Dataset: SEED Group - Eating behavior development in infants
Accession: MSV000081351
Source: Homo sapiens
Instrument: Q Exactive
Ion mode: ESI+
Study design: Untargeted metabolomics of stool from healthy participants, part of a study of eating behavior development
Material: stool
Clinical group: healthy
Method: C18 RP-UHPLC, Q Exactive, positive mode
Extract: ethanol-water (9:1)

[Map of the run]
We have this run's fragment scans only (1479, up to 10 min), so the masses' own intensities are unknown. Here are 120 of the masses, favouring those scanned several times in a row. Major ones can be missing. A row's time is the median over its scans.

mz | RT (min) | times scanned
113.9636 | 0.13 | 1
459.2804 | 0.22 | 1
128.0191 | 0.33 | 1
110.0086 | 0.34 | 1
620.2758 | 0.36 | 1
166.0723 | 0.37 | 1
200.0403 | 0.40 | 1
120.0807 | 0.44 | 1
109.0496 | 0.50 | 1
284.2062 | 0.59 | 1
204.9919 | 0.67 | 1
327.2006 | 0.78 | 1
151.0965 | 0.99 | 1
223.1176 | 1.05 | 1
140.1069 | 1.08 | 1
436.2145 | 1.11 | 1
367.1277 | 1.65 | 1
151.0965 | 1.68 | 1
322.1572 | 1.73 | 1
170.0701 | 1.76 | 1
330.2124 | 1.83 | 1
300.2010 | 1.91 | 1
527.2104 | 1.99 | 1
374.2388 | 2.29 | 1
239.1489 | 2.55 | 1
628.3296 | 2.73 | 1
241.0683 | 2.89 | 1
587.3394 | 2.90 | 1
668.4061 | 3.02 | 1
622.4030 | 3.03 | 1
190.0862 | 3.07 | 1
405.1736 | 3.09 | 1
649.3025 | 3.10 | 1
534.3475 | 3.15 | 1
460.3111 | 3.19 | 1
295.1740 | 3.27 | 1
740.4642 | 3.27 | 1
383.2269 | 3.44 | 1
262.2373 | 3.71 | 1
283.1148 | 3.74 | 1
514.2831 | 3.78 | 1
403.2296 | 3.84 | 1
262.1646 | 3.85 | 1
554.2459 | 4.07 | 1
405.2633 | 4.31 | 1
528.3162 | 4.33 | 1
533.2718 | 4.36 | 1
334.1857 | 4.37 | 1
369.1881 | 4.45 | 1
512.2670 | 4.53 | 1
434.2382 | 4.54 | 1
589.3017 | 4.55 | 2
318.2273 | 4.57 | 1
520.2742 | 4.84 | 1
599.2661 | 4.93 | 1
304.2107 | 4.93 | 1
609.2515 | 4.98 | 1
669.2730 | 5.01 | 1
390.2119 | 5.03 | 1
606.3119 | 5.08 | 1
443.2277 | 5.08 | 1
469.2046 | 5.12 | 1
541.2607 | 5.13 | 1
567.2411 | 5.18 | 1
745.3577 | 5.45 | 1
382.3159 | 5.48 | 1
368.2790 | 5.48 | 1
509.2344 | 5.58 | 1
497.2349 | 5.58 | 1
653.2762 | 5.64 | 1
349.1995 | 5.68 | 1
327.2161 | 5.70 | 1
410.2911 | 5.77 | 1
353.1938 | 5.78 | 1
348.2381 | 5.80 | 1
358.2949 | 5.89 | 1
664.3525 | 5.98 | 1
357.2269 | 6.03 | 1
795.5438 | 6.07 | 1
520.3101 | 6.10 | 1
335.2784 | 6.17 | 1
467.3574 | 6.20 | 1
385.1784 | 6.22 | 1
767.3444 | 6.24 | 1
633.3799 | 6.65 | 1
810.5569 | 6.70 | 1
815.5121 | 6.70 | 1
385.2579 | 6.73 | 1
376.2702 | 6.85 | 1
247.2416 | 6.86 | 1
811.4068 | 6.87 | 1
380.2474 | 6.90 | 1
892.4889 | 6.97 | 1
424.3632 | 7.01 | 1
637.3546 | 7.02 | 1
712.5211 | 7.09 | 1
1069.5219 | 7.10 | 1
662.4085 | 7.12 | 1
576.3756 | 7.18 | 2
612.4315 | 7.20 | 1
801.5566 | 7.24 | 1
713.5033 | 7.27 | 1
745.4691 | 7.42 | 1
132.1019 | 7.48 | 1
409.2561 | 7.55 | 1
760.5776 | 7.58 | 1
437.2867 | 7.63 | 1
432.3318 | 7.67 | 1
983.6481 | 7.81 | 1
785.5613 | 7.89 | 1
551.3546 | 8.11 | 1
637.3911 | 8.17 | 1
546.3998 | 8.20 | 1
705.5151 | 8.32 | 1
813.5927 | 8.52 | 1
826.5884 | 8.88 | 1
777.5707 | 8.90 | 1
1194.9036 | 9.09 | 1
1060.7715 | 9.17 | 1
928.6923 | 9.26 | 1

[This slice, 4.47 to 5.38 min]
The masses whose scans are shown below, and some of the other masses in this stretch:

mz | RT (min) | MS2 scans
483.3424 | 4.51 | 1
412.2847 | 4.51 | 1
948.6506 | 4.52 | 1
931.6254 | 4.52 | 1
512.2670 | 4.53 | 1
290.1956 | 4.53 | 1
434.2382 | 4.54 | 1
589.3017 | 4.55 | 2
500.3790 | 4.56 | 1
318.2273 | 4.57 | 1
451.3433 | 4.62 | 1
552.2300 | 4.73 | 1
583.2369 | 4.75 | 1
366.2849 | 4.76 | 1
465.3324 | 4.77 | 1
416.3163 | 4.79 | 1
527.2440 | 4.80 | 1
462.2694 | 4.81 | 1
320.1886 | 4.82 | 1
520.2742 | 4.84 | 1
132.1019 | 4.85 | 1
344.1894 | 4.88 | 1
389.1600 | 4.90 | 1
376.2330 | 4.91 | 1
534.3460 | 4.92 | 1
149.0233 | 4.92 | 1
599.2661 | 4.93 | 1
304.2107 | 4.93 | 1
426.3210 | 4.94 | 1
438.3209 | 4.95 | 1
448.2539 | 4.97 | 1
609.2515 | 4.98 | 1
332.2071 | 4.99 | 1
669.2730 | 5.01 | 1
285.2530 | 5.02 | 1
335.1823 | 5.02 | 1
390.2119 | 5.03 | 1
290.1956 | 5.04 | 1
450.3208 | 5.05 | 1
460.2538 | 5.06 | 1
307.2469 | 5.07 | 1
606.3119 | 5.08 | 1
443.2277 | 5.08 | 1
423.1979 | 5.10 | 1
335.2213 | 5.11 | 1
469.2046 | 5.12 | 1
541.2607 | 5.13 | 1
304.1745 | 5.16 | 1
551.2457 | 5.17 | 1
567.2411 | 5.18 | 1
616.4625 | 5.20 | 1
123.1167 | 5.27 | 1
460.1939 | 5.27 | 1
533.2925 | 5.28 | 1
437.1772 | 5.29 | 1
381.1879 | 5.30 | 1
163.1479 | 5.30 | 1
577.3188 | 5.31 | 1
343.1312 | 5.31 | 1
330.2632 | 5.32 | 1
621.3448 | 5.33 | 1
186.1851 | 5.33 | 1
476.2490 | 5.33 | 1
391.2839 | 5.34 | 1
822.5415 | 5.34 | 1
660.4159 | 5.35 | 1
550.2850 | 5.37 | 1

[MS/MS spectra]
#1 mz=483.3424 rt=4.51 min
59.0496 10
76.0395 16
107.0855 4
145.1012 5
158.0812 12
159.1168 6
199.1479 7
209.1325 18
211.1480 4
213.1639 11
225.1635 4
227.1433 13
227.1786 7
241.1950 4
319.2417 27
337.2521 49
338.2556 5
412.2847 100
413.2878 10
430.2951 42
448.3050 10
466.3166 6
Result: Level 2: glycocholic acid | C26H43NO6 | [M+NH4]+ | CC(CCC(=O)NCC(=O)O)C1CCC2C3C(O)CC4CC(O)CCC4(C)C3CC(O)C12C. Belongs to Steroids and steroid derivatives.
Peak assignments: 76.0395 C2H6NO2+ | 107.0855 C8H11+ | 145.1012 C11H13+ | 158.0812 C7H12NO3+ | 159.1168 C12H15+ | 199.1479 C15H19+ | 209.1325 C16H17+ | 211.1480 C16H19+ | 213.1639 C16H21+ | 225.1635 C17H21+ | 227.1433 C16H19O+ | 227.1786 C17H23+ | 241.1950 C18H25+ | 319.2417 C24H31+ | 337.2521 C24H33O+ | 412.2847 C26H38NO3+ | 430.2951 C26H40NO4+ loss of 2 H2O + NH3

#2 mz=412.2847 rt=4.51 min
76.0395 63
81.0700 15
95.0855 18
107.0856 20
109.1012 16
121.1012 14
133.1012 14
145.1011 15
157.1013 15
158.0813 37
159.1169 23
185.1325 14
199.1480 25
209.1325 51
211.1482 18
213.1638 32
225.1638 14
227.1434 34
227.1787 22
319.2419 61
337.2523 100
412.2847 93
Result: Ion formula C26H38NO3+; adduct and structure open. Likely class: Steroids and steroid derivatives.
Peak assignments: 76.0395 C2H6NO2+ | 81.0700 C6H9+ | 95.0855 C7H11+ | 107.0856 C8H11+ | 109.1012 C8H13+ | 121.1012 C9H13+ | 145.1011 C11H13+ | 157.1013 C12H13+ | 158.0813 C7H12NO3+ | 159.1169 C12H15+ | 185.1325 C14H17+ | 199.1480 C15H19+ | 209.1325 C16H17+ | 211.1482 C16H19+ | 213.1638 C16H21+ | 225.1638 C17H21+ | 227.1434 C16H19O+ | 227.1787 C17H23+ | 319.2419 C24H31+ loss of C2H7NO3 | 337.2523 C24H33O+ loss of C2H5NO2 | 412.2847 C26H38NO3+ (precursor)

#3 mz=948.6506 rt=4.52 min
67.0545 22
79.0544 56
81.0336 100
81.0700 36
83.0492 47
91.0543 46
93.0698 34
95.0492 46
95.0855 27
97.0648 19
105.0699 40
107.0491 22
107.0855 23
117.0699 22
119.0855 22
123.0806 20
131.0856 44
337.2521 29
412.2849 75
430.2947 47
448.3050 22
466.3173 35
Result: Elutes with scan 1, and together they fit one molecule, C26H43NO6, as [M+NH4]+ there and [2M+NH4]+ here. Likely glycocholic acid, CC(CCC(=O)NCC(=O)O)C1CCC2C3C(O)CC4CC(O)CCC4(C)C3CC(O)C12C or a close isomer (C26H43NO6, [2M+NH4]+). This ion alone may not settle the call.
Peak assignments: 67.0545 C5H7+ | 79.0544 C6H7+ | 81.0336 C5H5O+ | 81.0700 C6H9+ | 83.0492 C5H7O+ | 91.0543 C7H7+ | 93.0698 C7H9+ | 95.0492 C6H7O+ | 95.0855 C7H11+ | 97.0648 C6H9O+ | 105.0699 C8H9+ | 107.0491 C7H7O+ | 107.0855 C8H11+ | 117.0699 C9H9+ | 119.0855 C9H11+ | 123.0806 C8H11O+ | 131.0856 C10H11+ | 337.2521 C24H33O+ | 412.2849 C26H38NO3+ | 430.2947 C26H40NO4+ | 448.3050 C26H42NO5+ | 466.3173 C26H44NO6+

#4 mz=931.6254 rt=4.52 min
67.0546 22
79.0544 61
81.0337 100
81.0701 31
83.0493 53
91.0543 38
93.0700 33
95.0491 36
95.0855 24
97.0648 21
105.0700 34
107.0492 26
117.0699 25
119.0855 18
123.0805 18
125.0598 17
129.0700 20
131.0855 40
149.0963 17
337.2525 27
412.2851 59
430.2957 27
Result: Elutes with scan 1, and together they fit one molecule, C26H43NO6, as [M+NH4]+ there and [2M+H]+ here. That would make the ion C52H87N2O12+.
Possible structures for C26H43NO6 [2M+H]+ (probability): glycocholic acid, CC(CCC(=O)NCC(=O)O)C1CCC2C3C(O)CC4CC(O)CCC4(C)C3CC(O)C12C, p=0.08 | glycohyocholic acid, CC(CCC(=O)NCC(=O)O)C1CCC2C3C(O)C(O)C4CC(O)CCC4(C)C3CCC12C, p=0.05 | other, p=0.87
Peak assignments: 67.0546 C5H7+ | 79.0544 C6H7+ | 81.0337 C5H5O+ | 81.0701 C6H9+ | 83.0493 C5H7O+ | 91.0543 C7H7+ | 93.0700 C7H9+ | 95.0491 C6H7O+ | 95.0855 C7H11+ | 97.0648 C6H9O+ | 105.0700 C8H9+ | 107.0492 C7H7O+ | 117.0699 C9H9+ | 119.0855 C9H11+ | 123.0805 C8H11O+ | 125.0598 C7H9O2+ | 129.0700 C10H9+ | 131.0855 C10H11+ | 149.0963 C10H13O+ | 337.2525 C24H33O+ | 412.2851 C26H38NO3+ | 430.2957 C26H40NO4+

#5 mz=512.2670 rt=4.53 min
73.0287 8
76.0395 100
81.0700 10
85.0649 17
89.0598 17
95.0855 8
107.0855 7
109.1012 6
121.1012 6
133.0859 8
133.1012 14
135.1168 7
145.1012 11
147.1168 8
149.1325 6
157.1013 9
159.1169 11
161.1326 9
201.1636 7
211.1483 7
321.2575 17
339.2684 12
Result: Ion formula C26H42NO7S+; adduct and structure open. Likely class: Steroids and steroid derivatives.
Possible structures (probability): CC(CCC(=O)NCC(=O)O)C1CCC2C3CC=C4CC(OS(=O)(=O)O)CCC4(C)C3CCC12C as [M+H]+, p=0.12 | CC(CCC(=O)NCC(=O)O)C1CCC2C3C(O)CC4CC(OS(=O)(=O)O)CCC4(C)C3CCC12C as [M+H-H2O]+, p=0.04 | other, p=0.84
Peak assignments: 73.0287 C3H5O2+ | 76.0395 C2H6NO2+ | 81.0700 C6H9+ | 85.0649 C5H9O+ | 95.0855 C7H11+ | 107.0855 C8H11+ | 109.1012 C8H13+ | 121.1012 C9H13+ | 135.1168 C10H15+ | 145.1012 C11H13+ | 147.1168 C11H15+ | 149.1325 C11H17+ | 157.1013 C12H13+ | 159.1169 C12H15+ | 161.1326 C12H17+ | 201.1636 C15H21+ | 211.1483 C16H19+ | 321.2575 C24H33+ | 339.2684 C24H35O+

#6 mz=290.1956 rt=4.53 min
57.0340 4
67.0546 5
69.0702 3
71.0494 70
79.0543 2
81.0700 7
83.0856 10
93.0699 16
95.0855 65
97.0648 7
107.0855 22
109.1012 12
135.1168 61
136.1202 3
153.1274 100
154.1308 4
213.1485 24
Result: Likely formula C14H24O5 ([M+NH4]+, ion C14H28NO5+).
Peak assignments: 67.0546 C5H7+ | 71.0494 C4H7O+ | 81.0700 C6H9+ | 83.0856 C6H11+ | 93.0699 C7H9+ | 95.0855 C7H11+ | 97.0648 C6H9O+ | 107.0855 C8H11+ | 109.1012 C8H13+ | 135.1168 C10H15+ | 153.1274 C10H17O+ | 213.1485 C12H21O3+ loss of C2H7NO2

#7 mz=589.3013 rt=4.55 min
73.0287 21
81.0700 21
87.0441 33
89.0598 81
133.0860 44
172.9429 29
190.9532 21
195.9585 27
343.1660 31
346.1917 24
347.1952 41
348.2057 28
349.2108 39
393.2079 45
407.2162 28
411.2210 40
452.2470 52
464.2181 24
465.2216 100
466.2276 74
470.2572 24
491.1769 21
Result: Likely formula C33H40N4O6 ([M+H]+, ion C33H41N4O6+). Likely class: Tetrapyrroles and derivatives.
Possible structures for C33H40N4O6 [M+H]+ (probability): C=CC1=C(C)C(CC2=NC(=Cc3[nH]c(CC4NC(=O)C(C)=C4CC)c(C)c3CCC(=O)O)C(CCC(=O)O)=C2C)NC1=O, p=0.39 | other, p=0.61
Peak assignments: 73.0287 C3H5O2+ | 81.0700 C6H9+ | 87.0441 C4H7O2+ | 343.1660 C19H23N2O4+ | 346.1917 C22H24N3O+ | 347.1952 C19H27N2O4+ | 348.2057 C22H26N3O+ | 349.2108 C19H29N2O4+ | 393.2079 C26H25N4+ | 407.2162 C21H31N2O6+ | 411.2210 C28H29NO2+• | 452.2470 C30H32N2O2+• | 464.2181 C26H30N3O5+ | 470.2572 C30H34N2O3+•

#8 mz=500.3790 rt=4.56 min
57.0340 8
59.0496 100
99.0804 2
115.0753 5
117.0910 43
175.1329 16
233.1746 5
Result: [M+NH4]+ of C24H50O9, probably PPG (8), CC(O)COC(C)COC(C)COC(C)COC(C)COC(C)COC(C)COC(C)CO. Likely class: Organooxygen compounds.
Possible structures for C24H50O9 [M+NH4]+ (probability): PPG (8), CC(O)COC(C)COC(C)COC(C)COC(C)COC(C)COC(C)COC(C)CO, p=0.72 | CC(O)COC(C)COC(C)COC(C)COCC(C)OCC(C)OCC(C)OCC(C)O, p=0.06 | other, p=0.22
Peak assignments: 57.0340 C3H5O+ | 59.0496 C3H7O+ | 115.0753 C6H11O2+ | 117.0910 C6H13O2+ | 175.1329 C9H19O3+ | 233.1746 C12H25O4+

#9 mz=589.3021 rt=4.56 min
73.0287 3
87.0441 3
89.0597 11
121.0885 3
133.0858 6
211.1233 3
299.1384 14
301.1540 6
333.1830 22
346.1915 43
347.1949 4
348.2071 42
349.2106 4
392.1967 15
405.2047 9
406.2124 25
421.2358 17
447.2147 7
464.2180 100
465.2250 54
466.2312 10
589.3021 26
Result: Likely formula C33H40N4O6 ([M+H]+, ion C33H41N4O6+). Likely class: Tetrapyrroles and derivatives.
Possible structures for C33H40N4O6 [M+H]+ (probability): CC=C1C(=CC2=NC(=Cc3[nH]c(CC4NC(=O)C(CC)=C4C)c(C)c3CCC(=O)O)C(CCC(=O)O)=C2C)NC(=O)C1C (in silico), p=0.10 | other, p=0.90
Peak assignments: 299.1384 C17H19N2O3+ | 301.1540 C17H21N2O3+ | 333.1830 C21H23N3O+• | 346.1915 C22H24N3O+ | 348.2071 C22H26N3O+ | 392.1967 C23H26N3O3+ | 406.2124 C24H28N3O3+ | 464.2180 C26H30N3O5+ | 465.2250 C26H31N3O5+• | 589.3021 C33H41N4O6+ (precursor)

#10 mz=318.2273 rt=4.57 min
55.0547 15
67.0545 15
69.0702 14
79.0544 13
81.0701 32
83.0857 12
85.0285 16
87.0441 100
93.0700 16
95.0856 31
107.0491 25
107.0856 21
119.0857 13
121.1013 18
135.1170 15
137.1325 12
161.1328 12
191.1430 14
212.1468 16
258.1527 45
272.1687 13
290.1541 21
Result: Likely formula C16H28O5 ([M+NH4]+, ion C16H32NO5+). A better scan would help confirm this.
Peak assignments: 55.0547 C4H7+ | 67.0545 C5H7+ | 69.0702 C5H9+ | 79.0544 C6H7+ | 81.0701 C6H9+ | 83.0857 C6H11+ | 85.0285 C4H5O2+ | 87.0441 C4H7O2+ | 93.0700 C7H9+ | 95.0856 C7H11+ | 107.0491 C7H7O+ | 107.0856 C8H11+ | 119.0857 C9H11+ | 121.1013 C9H13+ | 135.1170 C10H15+ | 137.1325 C10H17+ | 161.1328 C12H17+ | 191.1430 C13H19O+

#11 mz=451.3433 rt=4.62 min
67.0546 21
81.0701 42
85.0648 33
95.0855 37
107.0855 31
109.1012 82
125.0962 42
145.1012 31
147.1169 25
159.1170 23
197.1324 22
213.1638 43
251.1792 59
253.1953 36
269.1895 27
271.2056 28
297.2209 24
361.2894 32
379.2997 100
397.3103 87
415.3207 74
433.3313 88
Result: Likely formula C27H46O5 ([M+H]+, ion C27H47O5+). Likely class: Steroids and steroid derivatives.
Peak assignments: 67.0546 C5H7+ | 81.0701 C6H9+ | 85.0648 C5H9O+ | 95.0855 C7H11+ | 107.0855 C8H11+ | 109.1012 C8H13+ | 125.0962 C8H13O+ | 145.1012 C11H13+ | 147.1169 C11H15+ | 159.1170 C12H15+ | 197.1324 C15H17+ | 213.1638 C16H21+ | 361.2894 C27H37+ | 379.2997 C27H39O+ | 397.3103 C27H41O2+ loss of 3 H2O | 415.3207 C27H43O3+ loss of 2 H2O | 433.3313 C27H45O4+ loss of H2O

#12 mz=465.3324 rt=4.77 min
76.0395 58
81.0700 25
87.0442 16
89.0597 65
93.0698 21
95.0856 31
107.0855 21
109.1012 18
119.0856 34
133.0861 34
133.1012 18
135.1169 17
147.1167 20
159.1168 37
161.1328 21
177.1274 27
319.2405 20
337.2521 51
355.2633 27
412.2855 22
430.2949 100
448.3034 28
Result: Likely formula C26H41NO5 ([M+NH4]+, ion C26H45N2O5+). Likely class: Steroids and steroid derivatives.
Possible structures for C26H41NO5 [M+NH4]+ (probability): 7-oxo-glycolithocholate, CC(CCC(=O)NCC(=O)O)C1CCC2C3C(=O)CC4CC(O)CCC4(C)C3CCC12C, p=0.47 | other, p=0.53
Peak assignments: 76.0395 C2H6NO2+ | 81.0700 C6H9+ | 87.0442 C4H7O2+ | 93.0698 C7H9+ | 95.0856 C7H11+ | 107.0855 C8H11+ | 109.1012 C8H13+ | 119.0856 C9H11+ | 135.1169 C10H15+ | 147.1167 C11H15+ | 159.1168 C12H15+ | 161.1328 C12H17+ | 177.1274 C12H17O+ | 337.2521 C24H33O+ | 355.2633 C24H35O2+ | 412.2855 C26H38NO3+ loss of 2 H2O + NH3 | 430.2949 C26H40NO4+ loss of H2O + NH3

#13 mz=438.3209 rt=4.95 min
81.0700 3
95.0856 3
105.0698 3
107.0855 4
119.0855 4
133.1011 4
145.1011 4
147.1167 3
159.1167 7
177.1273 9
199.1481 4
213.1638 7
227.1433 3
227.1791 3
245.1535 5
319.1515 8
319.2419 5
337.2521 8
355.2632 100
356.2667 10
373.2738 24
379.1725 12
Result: Tentative composition C25H44NO5+.
Peak assignments: 145.1011 C11H13+ | 159.1167 C12H15+ | 177.1273 C12H17O+ | 199.1481 C15H19+ | 213.1638 C16H21+ | 319.2419 C24H31+ | 337.2521 C24H33O+ | 355.2632 C24H35O2+ | 373.2738 C24H37O3+

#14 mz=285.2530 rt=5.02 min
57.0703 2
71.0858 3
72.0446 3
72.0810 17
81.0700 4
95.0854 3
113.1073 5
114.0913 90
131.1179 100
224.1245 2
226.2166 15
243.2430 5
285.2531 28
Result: Likely formula C16H32N2O2 ([M+H]+, ion C16H33N2O2+).
Possible structures for C16H32N2O2 [M+H]+ (probability): CCCCCCCCCC(=O)NCCCCNC(C)=O (in silico), p=0.21 | other, p=0.79
Peak assignments: 72.0810 C4H10N+ | 113.1073 C6H13N2+ | 114.0913 C6H12NO+ | 131.1179 C6H15N2O+ | 226.2166 C14H28NO+ loss of C2H5NO | 243.2430 C14H31N2O+ loss of C2H2O | 285.2531 C16H33N2O2+ (precursor)

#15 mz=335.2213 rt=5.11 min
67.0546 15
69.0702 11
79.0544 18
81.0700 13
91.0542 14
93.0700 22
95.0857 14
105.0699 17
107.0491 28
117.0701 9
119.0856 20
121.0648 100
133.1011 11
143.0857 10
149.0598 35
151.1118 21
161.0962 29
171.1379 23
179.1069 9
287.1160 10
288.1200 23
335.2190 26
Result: Ion formula C20H31O4+; adduct and structure open.
Peak assignments: 67.0546 C5H7+ | 69.0702 C5H9+ | 79.0544 C6H7+ | 81.0700 C6H9+ | 91.0542 C7H7+ | 93.0700 C7H9+ | 95.0857 C7H11+ | 105.0699 C8H9+ | 107.0491 C7H7O+ | 117.0701 C9H9+ | 119.0856 C9H11+ | 121.0648 C8H9O+ | 143.0857 C11H11+ | 149.0598 C9H9O2+ | 151.1118 C10H15O+ | 161.0962 C11H13O+ | 171.1379 C10H19O2+ | 179.1069 C11H15O2+ | 335.2190 C20H31O4+ (precursor)

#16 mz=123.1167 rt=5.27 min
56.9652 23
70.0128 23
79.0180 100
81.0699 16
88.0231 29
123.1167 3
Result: Tentative composition C9H15+. Much of the strong signal is not assigned to this ion.

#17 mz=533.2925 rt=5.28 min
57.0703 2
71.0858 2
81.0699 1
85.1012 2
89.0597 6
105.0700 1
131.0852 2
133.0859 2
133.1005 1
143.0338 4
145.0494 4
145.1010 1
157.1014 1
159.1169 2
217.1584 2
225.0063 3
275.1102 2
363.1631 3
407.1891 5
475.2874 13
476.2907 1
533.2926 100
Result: Likely formula C24H46O11 ([M+Na]+, ion C24H46NaO11+).
Possible structures for C24H46O11 [M+Na]+ (probability): CCCCCCCC(=O)OCCOCCOCCOCCOCCOCCOCCOCC(=O)O, p=0.44 | CCCCC(CC)C(=O)OCCOCCOCCOCCOCCOCCOCCOCC(=O)O, p=0.11 | other, p=0.45
Peak assignments: 57.0703 C4H9+ | 71.0858 C5H11+ | 81.0699 C6H9+ | 85.1012 C6H13+ | 89.0597 C4H9O2+ | 105.0700 C8H9+ | 131.0852 C10H11+ | 143.0338 C6H7O4+ | 145.0494 C6H9O4+ | 145.1010 C11H13+ | 157.1014 C12H13+ | 159.1169 C12H15+ | 217.1584 C15H21O+ | 275.1102 C10H20NaO7+ | 363.1631 C14H28NaO9+ | 407.1891 C16H32NaO10+ | 475.2874 C22H44NaO9+ loss of C2H2O2 | 533.2926 C24H46NaO11+ (precursor)

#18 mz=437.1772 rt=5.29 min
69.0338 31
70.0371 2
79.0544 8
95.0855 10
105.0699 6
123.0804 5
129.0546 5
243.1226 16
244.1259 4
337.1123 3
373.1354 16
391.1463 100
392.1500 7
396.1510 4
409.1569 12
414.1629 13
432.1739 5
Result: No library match. No formula scored well. By mass alone: 105.0699 C8H9+, 95.0855 C7H11+, 79.0544 C6H7+, 69.0338 C4H5O+.

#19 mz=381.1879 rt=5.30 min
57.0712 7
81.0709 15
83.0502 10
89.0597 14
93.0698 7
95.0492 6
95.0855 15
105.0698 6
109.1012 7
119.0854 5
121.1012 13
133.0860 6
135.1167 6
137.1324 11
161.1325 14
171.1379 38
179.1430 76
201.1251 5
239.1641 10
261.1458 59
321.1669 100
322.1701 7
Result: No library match. Ranked ion formulas (unconfirmed): C18H30NaO7+ 0.23. Precursor loses C2H4O2 to 321.1669. By mass alone: 171.1379 C10H19O2+, 161.1325 C12H17+, 137.1324 C10H17+, 135.1167 C10H15+, 121.1012 C9H13+, 119.0854 C9H11+, 109.1012 C8H13+, 105.0698 C8H9+, 95.0855 C7H11+, 95.0492 C6H7O+, 93.0698 C7H9+, 89.0597 C4H9O2+.

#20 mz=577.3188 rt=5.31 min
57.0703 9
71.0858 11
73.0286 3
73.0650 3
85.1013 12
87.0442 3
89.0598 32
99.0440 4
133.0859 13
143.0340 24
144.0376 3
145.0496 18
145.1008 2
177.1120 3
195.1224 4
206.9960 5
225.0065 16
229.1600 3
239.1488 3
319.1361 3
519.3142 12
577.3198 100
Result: Likely formula C26H50O12 ([M+Na]+, ion C26H50NaO12+).
Possible structures for C26H50O12 [M+Na]+ (probability): CCCCCCCC(=O)OCCOCCOCCOCCOCCOCCOCCOCCOCC(=O)O, p=0.33 | CCCCC(CC)C(=O)OCCOCCOCCOCCOCCOCCOCCOCCOCC(=O)O, p=0.19 | other, p=0.48
Peak assignments: 57.0703 C4H9+ | 71.0858 C5H11+ | 73.0286 C3H5O2+ | 73.0650 C4H9O+ | 85.1013 C6H13+ | 87.0442 C4H7O2+ | 89.0598 C4H9O2+ | 99.0440 C5H7O2+ | 143.0340 C6H7O4+ | 145.0496 C6H9O4+ | 145.1008 C11H13+ | 177.1120 C8H17O4+ | 195.1224 C8H19O5+ | 239.1488 C10H23O6+ | 319.1361 C12H24NaO8+ | 577.3198 C26H50NaO12+ (precursor)

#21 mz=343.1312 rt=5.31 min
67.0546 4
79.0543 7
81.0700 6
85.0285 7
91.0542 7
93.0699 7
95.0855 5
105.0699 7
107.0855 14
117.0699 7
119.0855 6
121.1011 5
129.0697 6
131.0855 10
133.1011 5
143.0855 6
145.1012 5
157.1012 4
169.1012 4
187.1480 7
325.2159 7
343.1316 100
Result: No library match. No formula scored well. By mass alone: 169.1012 C13H13+, 157.1012 C12H13+, 145.1012 C11H13+, 143.0855 C11H11+, 131.0855 C10H11+, 129.0697 C10H9+, 121.1011 C9H13+, 119.0855 C9H11+, 117.0699 C9H9+, 107.0855 C8H11+, 105.0699 C8H9+, 95.0855 C7H11+, 93.0699 C7H9+, 91.0542 C7H7+, 85.0285 C4H5O2+, 81.0700 C6H9+, 79.0543 C6H7+, 67.0546 C5H7+. Commonly read as 91.0542 (benzyl or tropylium), though other structures fit.

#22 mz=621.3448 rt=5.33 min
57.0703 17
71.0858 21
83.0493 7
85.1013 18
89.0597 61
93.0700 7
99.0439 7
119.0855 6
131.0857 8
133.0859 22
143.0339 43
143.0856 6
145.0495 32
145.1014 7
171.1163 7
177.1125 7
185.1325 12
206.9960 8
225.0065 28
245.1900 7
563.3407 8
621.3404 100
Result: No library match. No formula scored well. By mass alone: 171.1163 C13H15+, 145.1014 C11H13+, 145.0495 C6H9O4+, 143.0856 C11H11+, 143.0339 C6H7O4+, 131.0857 C10H11+, 119.0855 C9H11+, 99.0439 C5H7O2+, 93.0700 C7H9+, 89.0597 C4H9O2+, 85.1013 C6H13+, 83.0493 C5H7O+, 71.0858 C5H11+, 57.0703 C4H9+. Commonly read as 89.0597 (polyethylene glycol unit), though other structures fit.

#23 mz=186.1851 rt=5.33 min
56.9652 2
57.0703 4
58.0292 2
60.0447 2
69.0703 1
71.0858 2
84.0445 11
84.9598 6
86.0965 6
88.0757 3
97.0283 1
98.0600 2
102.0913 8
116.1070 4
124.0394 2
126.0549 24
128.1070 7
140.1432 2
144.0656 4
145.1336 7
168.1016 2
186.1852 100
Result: Tentative composition C11H24NO+.

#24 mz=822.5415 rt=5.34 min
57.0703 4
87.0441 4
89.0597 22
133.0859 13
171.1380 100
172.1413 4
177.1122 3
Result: [M+NH4]+ of C38H76O17, probably CCCCCCCC(=O)OCCOCCOCCOCCOCCOCCOCCOCCOCCOCCOCCOCCOCCOCCOCCO. Likely class: Fatty Acyls.
Possible structures for C38H76O17 [M+NH4]+ (probability): CCCCCCCC(=O)OCCOCCOCCOCCOCCOCCOCCOCCOCCOCCOCCOCCOCCOCCOCCO, p=0.73 | CCCCC(CC)C(=O)OCCOCCOCCOCCOCCOCCOCCOCCOCCOCCOCCOCCOCCOCCOCCO, p=0.04 | other, p=0.23
Peak assignments: 57.0703 C4H9+ | 89.0597 C4H9O2+ | 171.1380 C10H19O2+

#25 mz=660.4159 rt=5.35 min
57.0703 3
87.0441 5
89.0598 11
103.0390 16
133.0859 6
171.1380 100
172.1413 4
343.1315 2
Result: [M+NH4]+ of C30H58O14, probably CCCCCCCC(=O)OCCOCCOCCOCCOCCOCCOCCOCCOCCOCCOCC(=O)O. Likely class: Carboxylic acids and derivatives.
Possible structures for C30H58O14 [M+NH4]+ (probability): CCCCCCCC(=O)OCCOCCOCCOCCOCCOCCOCCOCCOCCOCCOCC(=O)O, p=0.72 | other, p=0.28
Peak assignments: 87.0441 C4H7O2+ | 89.0598 C4H9O2+ | 103.0390 C4H7O3+ | 171.1380 C10H19O2+

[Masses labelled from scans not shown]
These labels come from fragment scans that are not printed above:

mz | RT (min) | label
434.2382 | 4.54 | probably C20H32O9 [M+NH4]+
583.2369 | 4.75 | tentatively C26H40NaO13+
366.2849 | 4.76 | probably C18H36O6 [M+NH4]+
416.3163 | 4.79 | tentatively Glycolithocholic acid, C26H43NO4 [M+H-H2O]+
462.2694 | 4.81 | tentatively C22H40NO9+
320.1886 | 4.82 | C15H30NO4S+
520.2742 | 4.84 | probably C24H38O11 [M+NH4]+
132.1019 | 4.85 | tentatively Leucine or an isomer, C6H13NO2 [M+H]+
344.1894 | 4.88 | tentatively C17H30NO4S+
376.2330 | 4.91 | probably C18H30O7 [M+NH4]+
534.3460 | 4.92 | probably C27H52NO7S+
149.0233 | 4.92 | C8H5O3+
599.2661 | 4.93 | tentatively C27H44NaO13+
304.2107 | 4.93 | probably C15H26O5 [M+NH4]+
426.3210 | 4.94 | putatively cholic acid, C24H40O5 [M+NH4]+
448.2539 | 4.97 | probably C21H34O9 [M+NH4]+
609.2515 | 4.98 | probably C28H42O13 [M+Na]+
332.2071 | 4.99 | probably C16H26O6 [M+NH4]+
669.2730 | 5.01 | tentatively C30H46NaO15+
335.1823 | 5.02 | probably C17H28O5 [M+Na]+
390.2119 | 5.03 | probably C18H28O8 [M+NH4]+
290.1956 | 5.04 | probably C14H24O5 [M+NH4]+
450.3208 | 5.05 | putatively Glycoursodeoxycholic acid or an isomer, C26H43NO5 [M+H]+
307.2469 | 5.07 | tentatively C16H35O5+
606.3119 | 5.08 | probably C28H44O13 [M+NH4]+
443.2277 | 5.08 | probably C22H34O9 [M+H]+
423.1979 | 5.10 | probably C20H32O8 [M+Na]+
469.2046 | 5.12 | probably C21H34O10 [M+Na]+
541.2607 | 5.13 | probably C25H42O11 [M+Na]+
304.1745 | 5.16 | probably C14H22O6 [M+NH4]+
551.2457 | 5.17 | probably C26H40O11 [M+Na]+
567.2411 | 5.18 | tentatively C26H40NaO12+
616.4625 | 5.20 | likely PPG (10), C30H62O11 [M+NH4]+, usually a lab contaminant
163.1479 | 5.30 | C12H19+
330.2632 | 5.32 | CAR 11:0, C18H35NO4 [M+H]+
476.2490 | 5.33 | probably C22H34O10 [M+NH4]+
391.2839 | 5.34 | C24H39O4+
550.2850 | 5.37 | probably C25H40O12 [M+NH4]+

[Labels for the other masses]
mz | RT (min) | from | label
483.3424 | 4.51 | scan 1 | putatively glycocholic acid, C26H43NO6 [M+NH4]+
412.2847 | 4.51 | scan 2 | C26H38NO3+
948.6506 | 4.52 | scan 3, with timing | probably [2M+NH4]+ of the molecule that gives 483.3424 (putatively glycocholic acid)
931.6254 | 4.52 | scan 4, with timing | probably [2M+H]+ of the molecule that gives 483.3424 (putatively glycocholic acid)
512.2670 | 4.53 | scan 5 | C26H42NO7S+
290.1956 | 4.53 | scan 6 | probably C14H24O5 [M+NH4]+
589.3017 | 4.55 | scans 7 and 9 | probably C33H40N4O6 [M+H]+
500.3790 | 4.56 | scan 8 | likely PPG (8), C24H50O9 [M+NH4]+, usually a lab contaminant
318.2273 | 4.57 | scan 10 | probably C16H28O5 [M+NH4]+
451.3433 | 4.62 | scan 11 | probably C27H46O5 [M+H]+
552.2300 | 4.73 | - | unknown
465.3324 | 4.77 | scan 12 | probably C26H41NO5 [M+NH4]+
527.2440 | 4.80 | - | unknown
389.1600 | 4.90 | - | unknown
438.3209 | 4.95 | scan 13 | tentatively C25H44NO5+
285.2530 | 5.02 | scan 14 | probably C16H32N2O2 [M+H]+
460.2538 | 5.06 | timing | probably [M+NH4]+ of the molecule that gives 443.2277 (C22H34O9)
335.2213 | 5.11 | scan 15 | C20H31O4+
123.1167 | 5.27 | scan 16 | tentatively C9H15+ (the spectrum may be mixed)
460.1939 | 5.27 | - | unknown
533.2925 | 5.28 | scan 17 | probably C24H46O11 [M+Na]+
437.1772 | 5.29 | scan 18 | unknown
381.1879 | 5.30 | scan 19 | unknown
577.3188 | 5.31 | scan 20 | probably C26H50O12 [M+Na]+
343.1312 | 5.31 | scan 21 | unknown
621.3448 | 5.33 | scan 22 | unknown
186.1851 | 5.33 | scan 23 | tentatively C11H24NO+
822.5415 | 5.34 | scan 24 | likely CCCCCCCC(=O)OCCOCCOCCOCCOCCOCCOCCOCCOCCOCCOCCOCCOCCOCCOCCO, C38H76O17 [M+NH4]+, usually a lab contaminant
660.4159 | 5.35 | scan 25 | likely CCCCCCCC(=O)OCCOCCOCCOCCOCCOCCOCCOCCOCCOCCOCC(=O)O, C30H58O14 [M+NH4]+, usually a lab contaminant

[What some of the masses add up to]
- At 4.51 min, 3 masses probably come from one molecule, putatively glycocholic acid (C26H43NO6): 483.3424 [M+NH4]+, 931.6254 [2M+H]+ and 948.6506 [2M+NH4]+.
- At 5.08 min, 2 masses probably come from one molecule, C22H34O9: 443.2277 [M+H]+ and 460.2538 [M+NH4]+.